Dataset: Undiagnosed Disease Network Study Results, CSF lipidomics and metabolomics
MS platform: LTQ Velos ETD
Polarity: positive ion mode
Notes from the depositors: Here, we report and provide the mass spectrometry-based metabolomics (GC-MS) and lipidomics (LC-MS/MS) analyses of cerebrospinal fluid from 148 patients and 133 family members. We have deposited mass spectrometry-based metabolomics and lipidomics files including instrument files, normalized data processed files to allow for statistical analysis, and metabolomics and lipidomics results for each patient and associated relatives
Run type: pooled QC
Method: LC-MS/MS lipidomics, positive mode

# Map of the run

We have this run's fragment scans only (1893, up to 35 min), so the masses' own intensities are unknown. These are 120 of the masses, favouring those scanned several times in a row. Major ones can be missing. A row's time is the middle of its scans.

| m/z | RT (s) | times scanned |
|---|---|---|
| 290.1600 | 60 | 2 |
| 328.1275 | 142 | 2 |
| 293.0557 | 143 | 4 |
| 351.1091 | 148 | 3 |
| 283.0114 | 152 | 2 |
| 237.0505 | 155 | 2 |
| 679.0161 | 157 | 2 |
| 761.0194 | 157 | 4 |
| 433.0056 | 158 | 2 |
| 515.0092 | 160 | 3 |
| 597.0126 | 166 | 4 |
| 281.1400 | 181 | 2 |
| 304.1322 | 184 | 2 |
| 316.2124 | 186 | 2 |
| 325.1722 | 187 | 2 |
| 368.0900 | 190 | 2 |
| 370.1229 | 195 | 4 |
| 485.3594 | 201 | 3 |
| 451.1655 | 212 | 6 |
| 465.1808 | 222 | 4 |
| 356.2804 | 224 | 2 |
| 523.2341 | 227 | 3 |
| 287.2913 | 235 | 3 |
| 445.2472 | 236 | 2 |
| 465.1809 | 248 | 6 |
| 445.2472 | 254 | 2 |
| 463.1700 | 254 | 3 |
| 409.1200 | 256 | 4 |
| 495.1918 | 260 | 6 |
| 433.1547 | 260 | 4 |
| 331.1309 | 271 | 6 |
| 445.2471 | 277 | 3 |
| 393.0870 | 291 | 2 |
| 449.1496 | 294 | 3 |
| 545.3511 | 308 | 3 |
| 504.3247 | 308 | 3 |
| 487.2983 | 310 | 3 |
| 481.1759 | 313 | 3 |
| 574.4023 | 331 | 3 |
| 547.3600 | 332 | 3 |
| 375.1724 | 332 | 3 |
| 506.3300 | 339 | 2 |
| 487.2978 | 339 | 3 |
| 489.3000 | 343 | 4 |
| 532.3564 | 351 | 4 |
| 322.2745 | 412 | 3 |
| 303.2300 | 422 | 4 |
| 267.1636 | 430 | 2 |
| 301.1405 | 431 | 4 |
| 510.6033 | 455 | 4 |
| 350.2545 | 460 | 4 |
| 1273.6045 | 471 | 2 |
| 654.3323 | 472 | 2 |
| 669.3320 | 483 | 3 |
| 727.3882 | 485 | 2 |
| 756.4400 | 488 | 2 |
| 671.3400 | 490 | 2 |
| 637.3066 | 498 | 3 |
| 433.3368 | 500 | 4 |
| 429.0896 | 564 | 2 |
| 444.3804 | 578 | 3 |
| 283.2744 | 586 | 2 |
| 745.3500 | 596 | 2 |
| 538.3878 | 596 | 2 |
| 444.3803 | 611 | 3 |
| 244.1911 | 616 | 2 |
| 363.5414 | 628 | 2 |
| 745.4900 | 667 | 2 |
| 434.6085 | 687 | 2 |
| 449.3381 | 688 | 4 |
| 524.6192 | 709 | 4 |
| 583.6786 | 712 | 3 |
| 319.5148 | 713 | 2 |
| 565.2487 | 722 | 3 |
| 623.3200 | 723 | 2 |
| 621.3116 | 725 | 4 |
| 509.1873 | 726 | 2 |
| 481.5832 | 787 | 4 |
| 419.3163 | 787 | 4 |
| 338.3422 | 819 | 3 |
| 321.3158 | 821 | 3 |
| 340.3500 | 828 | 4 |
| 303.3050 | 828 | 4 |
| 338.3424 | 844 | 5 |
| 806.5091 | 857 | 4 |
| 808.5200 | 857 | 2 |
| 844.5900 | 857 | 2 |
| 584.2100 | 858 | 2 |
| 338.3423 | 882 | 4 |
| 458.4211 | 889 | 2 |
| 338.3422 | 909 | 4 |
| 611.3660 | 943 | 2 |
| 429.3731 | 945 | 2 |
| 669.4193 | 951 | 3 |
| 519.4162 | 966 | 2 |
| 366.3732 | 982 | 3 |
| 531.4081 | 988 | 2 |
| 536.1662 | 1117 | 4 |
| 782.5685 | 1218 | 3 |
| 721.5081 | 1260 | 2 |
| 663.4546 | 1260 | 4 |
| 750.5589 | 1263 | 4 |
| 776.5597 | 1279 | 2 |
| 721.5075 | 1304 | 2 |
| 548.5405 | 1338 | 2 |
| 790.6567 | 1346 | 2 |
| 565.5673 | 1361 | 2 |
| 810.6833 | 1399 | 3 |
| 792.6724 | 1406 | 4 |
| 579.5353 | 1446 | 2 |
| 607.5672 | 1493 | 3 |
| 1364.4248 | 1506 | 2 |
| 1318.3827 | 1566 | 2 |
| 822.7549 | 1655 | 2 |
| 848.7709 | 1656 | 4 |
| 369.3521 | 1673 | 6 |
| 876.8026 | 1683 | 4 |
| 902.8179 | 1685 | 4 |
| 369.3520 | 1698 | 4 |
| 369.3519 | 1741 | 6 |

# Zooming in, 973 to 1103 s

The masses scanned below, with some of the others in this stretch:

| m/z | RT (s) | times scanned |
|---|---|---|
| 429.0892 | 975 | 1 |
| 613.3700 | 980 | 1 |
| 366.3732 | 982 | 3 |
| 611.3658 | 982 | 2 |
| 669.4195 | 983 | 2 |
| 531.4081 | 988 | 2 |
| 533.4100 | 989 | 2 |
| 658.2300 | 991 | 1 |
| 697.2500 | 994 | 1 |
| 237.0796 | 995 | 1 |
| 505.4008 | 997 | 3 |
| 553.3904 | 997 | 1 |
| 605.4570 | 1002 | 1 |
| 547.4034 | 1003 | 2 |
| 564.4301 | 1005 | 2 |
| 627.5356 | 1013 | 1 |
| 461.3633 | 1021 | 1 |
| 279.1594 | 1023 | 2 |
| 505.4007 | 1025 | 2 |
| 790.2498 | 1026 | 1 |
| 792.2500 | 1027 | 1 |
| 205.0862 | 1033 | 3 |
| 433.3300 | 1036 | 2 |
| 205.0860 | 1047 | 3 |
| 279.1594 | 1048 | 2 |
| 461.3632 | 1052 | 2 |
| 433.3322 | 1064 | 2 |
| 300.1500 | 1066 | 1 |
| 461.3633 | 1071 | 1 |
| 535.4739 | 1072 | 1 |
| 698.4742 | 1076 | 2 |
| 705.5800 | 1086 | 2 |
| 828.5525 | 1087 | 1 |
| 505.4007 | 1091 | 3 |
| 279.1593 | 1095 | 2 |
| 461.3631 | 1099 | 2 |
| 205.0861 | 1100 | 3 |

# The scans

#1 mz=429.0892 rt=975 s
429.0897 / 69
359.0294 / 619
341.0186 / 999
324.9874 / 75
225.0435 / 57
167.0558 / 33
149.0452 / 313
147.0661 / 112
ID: Likely siloxane background ion.

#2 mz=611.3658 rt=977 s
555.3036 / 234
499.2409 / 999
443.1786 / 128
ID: Ion formula probably C40H52O3P+. Class: Benzene and substituted derivatives.
Possible structures for C40H51O3P [M+H]+ (probability):
  CC(C)(C)c1ccc(OP(Oc2ccc(-c3ccccc3)cc2)Oc2ccc(C(C)(C)C)cc2C(C)(C)C)c(C(C)(C)C)c1 (in silico), p=0.10
  not listed, p=0.90
Peak formulas, by exact mass:
  m/z 443.1786 C28H28O3P+ loss of C12H24
  m/z 499.2409 C32H36O3P+ loss of C8H16
  m/z 555.3036 C36H44O3P+ loss of C4H8

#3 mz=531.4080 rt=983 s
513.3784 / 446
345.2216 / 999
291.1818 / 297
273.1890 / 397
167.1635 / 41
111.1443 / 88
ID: Ion formula probably C30H59O5S+. This scan alone may not settle the call. Some main peaks are unassigned, so the spectrum may be mixed.

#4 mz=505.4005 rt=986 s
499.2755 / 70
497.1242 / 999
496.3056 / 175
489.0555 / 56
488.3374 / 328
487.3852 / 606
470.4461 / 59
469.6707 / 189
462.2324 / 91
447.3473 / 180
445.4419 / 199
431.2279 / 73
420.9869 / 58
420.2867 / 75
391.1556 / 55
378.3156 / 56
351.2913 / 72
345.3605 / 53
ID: Ion formula probably C30H53N2O4+. This scan alone may not settle the call. Some main peaks are unassigned, so the spectrum may be mixed.

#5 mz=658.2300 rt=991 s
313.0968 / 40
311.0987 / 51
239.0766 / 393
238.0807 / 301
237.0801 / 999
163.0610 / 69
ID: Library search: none. Ranked ion formulas (unconfirmed): C37H40NO6S2+, score 0.12.

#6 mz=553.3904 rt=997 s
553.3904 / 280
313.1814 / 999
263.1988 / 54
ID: Ion formula probably C30H58NaO5S+. Another ion of the same compound would help confirm this.
Peak formulas, by exact mass:
  m/z 263.1988 C15H28NaO2+
  m/z 313.1814 C15H30NaO3S+
  m/z 553.3904 precursor

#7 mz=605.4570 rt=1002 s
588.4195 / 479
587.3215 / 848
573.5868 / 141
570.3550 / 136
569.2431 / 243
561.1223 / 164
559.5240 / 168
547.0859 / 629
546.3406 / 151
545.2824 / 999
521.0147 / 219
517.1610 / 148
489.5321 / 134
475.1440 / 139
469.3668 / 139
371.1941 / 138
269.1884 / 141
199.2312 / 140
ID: Ion formula probably C40H61O4+. This scan alone may not settle the call.

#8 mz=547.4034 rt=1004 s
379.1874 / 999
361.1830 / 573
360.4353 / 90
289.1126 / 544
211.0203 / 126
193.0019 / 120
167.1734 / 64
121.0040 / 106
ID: Ion formula probably C30H59O6S+. This scan alone may not settle the call. Some main peaks are unassigned, so the spectrum may be mixed.

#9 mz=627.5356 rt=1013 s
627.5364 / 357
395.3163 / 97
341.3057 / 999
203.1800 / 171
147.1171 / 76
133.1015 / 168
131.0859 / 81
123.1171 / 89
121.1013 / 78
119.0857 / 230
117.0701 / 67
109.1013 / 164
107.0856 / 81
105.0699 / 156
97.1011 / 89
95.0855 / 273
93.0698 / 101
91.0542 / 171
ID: Ion formula probably C41H71O4+.
Peak formulas, by exact mass:
  m/z 91.0542 C7H7+
  m/z 93.0698 C7H9+
  m/z 95.0855 C7H11+
  m/z 97.1011 C7H13+
  m/z 105.0699 C8H9+
  m/z 107.0856 C8H11+
  m/z 109.1013 C8H13+
  m/z 117.0701 C9H9+
  m/z 119.0857 C9H11+
  m/z 121.1013 C9H13+
  m/z 123.1171 C9H15+
  m/z 131.0859 C10H11+
  m/z 133.1015 C10H13+
  m/z 147.1171 C11H15+
  m/z 203.1800 C15H23+
  m/z 341.3057 C21H41O3+
  m/z 395.3163 C24H43O4+
  m/z 627.5364 precursor

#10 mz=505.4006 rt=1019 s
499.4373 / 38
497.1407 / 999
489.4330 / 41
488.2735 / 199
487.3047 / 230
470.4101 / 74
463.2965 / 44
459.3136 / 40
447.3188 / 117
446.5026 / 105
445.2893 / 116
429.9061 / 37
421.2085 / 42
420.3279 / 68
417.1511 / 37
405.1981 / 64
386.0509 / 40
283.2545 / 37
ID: Ion formula probably C30H53N2O4+. This scan alone may not settle the call. Some main peaks are unassigned, so the spectrum may be mixed.

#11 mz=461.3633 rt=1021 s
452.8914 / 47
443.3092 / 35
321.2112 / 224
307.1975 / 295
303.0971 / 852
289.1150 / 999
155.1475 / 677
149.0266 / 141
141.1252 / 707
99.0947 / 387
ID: Ion formula probably C29H49O4+. This scan alone may not settle the call. Some main peaks are unassigned, so the spectrum may be mixed.

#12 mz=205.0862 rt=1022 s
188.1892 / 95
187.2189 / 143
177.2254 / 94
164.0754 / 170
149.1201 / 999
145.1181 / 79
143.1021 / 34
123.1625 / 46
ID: Composition C12H13O3+; not identified further. This scan alone may not settle the call. Some main peaks are unassigned, so the spectrum may be mixed.

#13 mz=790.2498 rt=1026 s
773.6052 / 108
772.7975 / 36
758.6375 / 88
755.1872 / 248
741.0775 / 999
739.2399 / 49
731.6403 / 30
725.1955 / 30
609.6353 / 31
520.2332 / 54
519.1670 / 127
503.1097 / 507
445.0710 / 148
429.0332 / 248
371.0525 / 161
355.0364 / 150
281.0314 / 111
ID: Likely siloxane background ion. This scan alone may not settle the call.

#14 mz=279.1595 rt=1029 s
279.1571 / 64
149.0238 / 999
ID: Ion C16H23O4+, likely [M+H]+ of C16H22O4; structure open. Class: Benzene and substituted derivatives.
Possible structures for C16H22O4 [M+H]+ (probability):
  Octyl hydrogen phthalate, CCCCCCCCOC(=O)c1ccccc1C(=O)O, p=0.28
  Dibutyl phthalate, CCCCOC(=O)c1ccccc1C(=O)OCCCC, p=0.07
  Diisobutyl phthalate, CC(C)COC(=O)c1ccccc1C(=O)OCC(C)C, p=0.07
  not listed, p=0.58
Peak formulas, by exact mass:
  m/z 149.0238 C8H5O3+ loss of C8H18O
  m/z 279.1571 precursor

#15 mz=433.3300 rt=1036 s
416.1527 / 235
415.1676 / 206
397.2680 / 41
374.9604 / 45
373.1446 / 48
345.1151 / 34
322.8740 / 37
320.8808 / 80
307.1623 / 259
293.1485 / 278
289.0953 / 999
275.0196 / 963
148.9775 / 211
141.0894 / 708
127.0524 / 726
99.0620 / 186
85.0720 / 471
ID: Ion formula probably C27H45O4+. This scan alone may not settle the call. Some main peaks are unassigned, so the spectrum may be mixed.

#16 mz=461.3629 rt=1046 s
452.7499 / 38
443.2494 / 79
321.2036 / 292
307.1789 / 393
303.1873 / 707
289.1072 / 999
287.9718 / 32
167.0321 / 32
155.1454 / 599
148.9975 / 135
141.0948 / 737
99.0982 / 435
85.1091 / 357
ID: Ion formula probably C29H49O4+. This scan alone may not settle the call. Some main peaks are unassigned, so the spectrum may be mixed.

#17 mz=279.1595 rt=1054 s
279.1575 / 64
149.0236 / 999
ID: Ion C16H23O4+, likely [M+H]+ of C16H22O4; structure open. Class: Benzene and substituted derivatives.
Peak formulas, by exact mass:
  m/z 149.0236 C8H5O3+ loss of C8H18O
  m/z 279.1575 precursor

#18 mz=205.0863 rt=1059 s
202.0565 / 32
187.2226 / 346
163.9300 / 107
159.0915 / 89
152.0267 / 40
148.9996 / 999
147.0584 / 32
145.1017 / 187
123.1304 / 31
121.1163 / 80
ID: Ion formula probably C12H13O3+. This scan alone may not settle the call. Some main peaks are unassigned, so the spectrum may be mixed.

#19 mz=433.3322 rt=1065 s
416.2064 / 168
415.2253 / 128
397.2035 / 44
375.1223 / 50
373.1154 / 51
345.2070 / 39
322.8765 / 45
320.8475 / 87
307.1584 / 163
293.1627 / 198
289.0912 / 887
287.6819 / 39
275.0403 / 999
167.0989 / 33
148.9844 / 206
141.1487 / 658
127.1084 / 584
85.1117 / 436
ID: Ion formula probably C27H45O4+. This scan alone may not settle the call. Some main peaks are unassigned, so the spectrum may be mixed.

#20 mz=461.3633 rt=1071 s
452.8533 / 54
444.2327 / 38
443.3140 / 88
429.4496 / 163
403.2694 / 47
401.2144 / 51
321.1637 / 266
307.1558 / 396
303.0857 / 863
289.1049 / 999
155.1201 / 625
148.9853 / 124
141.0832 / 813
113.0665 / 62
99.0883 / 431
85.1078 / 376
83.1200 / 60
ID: Ion formula probably C29H49O4+. This scan alone may not settle the call. Some main peaks are unassigned, so the spectrum may be mixed.

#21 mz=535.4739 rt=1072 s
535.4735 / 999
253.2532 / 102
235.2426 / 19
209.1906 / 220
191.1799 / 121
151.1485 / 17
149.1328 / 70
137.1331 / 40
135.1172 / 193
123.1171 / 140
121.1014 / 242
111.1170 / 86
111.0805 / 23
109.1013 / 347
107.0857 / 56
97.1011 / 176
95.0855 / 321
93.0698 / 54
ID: Ion formula probably C34H63O4+.
Peak formulas, by exact mass:
  m/z 93.0698 C7H9+
  m/z 95.0855 C7H11+
  m/z 97.1011 C7H13+
  m/z 107.0857 C8H11+
  m/z 109.1013 C8H13+
  m/z 111.0805 C7H11O+
  m/z 111.1170 C8H15+
  m/z 121.1014 C9H13+
  m/z 123.1171 C9H15+
  m/z 135.1172 C10H15+
  m/z 137.1331 C10H17+
  m/z 149.1328 C11H17+
  m/z 151.1485 C11H19+
  m/z 191.1799 C14H23+
  m/z 209.1906 C14H25O+
  m/z 235.2426 C17H31+
  m/z 253.2532 C17H33O+
  m/z 535.4735 precursor

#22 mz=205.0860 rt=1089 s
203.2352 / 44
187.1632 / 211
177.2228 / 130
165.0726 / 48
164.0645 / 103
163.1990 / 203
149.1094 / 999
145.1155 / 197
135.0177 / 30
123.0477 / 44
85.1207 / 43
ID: Ion formula probably C12H13O3+. This scan alone may not settle the call. Some main peaks are unassigned, so the spectrum may be mixed.

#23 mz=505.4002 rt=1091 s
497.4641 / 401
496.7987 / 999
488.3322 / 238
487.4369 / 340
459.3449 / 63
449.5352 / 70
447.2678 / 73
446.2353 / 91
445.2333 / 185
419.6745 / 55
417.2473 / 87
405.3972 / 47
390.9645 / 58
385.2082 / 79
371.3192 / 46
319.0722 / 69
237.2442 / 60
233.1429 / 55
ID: Ion formula probably C30H53N2O4+. This scan alone may not settle the call. Some main peaks are unassigned, so the spectrum may be mixed.

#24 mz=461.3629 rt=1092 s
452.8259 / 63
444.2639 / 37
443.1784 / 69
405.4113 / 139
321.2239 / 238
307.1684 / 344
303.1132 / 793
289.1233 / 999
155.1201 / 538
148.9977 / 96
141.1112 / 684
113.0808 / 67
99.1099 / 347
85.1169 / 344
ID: Composition C29H49O4+; not identified further. This scan alone may not settle the call. Some main peaks are unassigned, so the spectrum may be mixed.

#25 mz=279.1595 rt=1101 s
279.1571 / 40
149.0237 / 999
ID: Ion C16H23O4+, likely [M+H]+ of C16H22O4; structure open. Class: Benzene and substituted derivatives.
Peak formulas, by exact mass:
  m/z 149.0237 C8H5O3+ loss of C8H18O
  m/z 279.1571 precursor

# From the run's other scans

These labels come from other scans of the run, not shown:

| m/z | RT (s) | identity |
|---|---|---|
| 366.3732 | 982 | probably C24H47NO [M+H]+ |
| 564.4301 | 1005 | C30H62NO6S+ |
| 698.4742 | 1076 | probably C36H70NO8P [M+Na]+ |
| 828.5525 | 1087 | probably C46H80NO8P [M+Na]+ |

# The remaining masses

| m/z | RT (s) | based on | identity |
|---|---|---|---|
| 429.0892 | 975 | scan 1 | probably a siloxane background ion |
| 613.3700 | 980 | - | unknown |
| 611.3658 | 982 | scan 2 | tentatively C40H52O3P+ |
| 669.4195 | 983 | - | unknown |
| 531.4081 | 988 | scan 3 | tentatively C30H59O5S+ (the spectrum may be mixed) |
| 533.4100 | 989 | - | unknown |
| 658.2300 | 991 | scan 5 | unknown |
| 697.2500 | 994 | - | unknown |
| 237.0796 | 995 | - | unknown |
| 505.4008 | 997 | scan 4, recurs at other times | tentatively C30H53N2O4+ (the spectrum may be mixed) (perhaps background, or a peak's tail) |
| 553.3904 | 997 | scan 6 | tentatively C30H58NaO5S+ |
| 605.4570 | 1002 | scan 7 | tentatively C40H61O4+ |
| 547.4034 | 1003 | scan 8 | tentatively C30H59O6S+ (the spectrum may be mixed) |
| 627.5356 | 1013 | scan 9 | tentatively C41H71O4+ |
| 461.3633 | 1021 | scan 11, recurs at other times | tentatively C29H49O4+ (the spectrum may be mixed) (perhaps background, or a peak's tail) |
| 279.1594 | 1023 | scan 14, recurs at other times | probably C16H22O4 [M+H]+ (perhaps background, or a peak's tail) |
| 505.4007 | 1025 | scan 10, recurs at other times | tentatively C30H53N2O4+ (the spectrum may be mixed) (perhaps background, or a peak's tail) |
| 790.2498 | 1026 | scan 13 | probably a siloxane background ion |
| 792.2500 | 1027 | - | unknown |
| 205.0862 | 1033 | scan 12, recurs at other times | probably C12H13O3+ (the spectrum may be mixed) (perhaps background, or a peak's tail) |
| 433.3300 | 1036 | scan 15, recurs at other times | tentatively C27H45O4+ (the spectrum may be mixed) (perhaps background, or a peak's tail) |
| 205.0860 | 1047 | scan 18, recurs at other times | tentatively C12H13O3+ (the spectrum may be mixed) (perhaps background, or a peak's tail) |
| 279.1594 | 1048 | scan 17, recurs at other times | probably C16H22O4 [M+H]+ (perhaps background, or a peak's tail) |
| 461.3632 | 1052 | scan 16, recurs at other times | tentatively C29H49O4+ (the spectrum may be mixed) (perhaps background, or a peak's tail) |
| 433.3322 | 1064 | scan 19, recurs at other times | tentatively C27H45O4+ (the spectrum may be mixed) (perhaps background, or a peak's tail) |
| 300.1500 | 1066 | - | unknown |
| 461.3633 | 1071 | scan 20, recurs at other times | tentatively C29H49O4+ (the spectrum may be mixed) (perhaps background, or a peak's tail) |
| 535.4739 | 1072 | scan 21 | tentatively C34H63O4+ |
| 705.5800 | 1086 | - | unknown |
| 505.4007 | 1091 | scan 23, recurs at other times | tentatively C30H53N2O4+ (the spectrum may be mixed) (perhaps background, or a peak's tail) |
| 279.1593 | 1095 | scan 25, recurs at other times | probably C16H22O4 [M+H]+ (perhaps background, or a peak's tail) |
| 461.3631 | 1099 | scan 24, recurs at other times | probably C29H49O4+ (the spectrum may be mixed) (perhaps background, or a peak's tail) |
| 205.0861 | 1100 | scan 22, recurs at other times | tentatively C12H13O3+ (the spectrum may be mixed) (perhaps background, or a peak's tail) |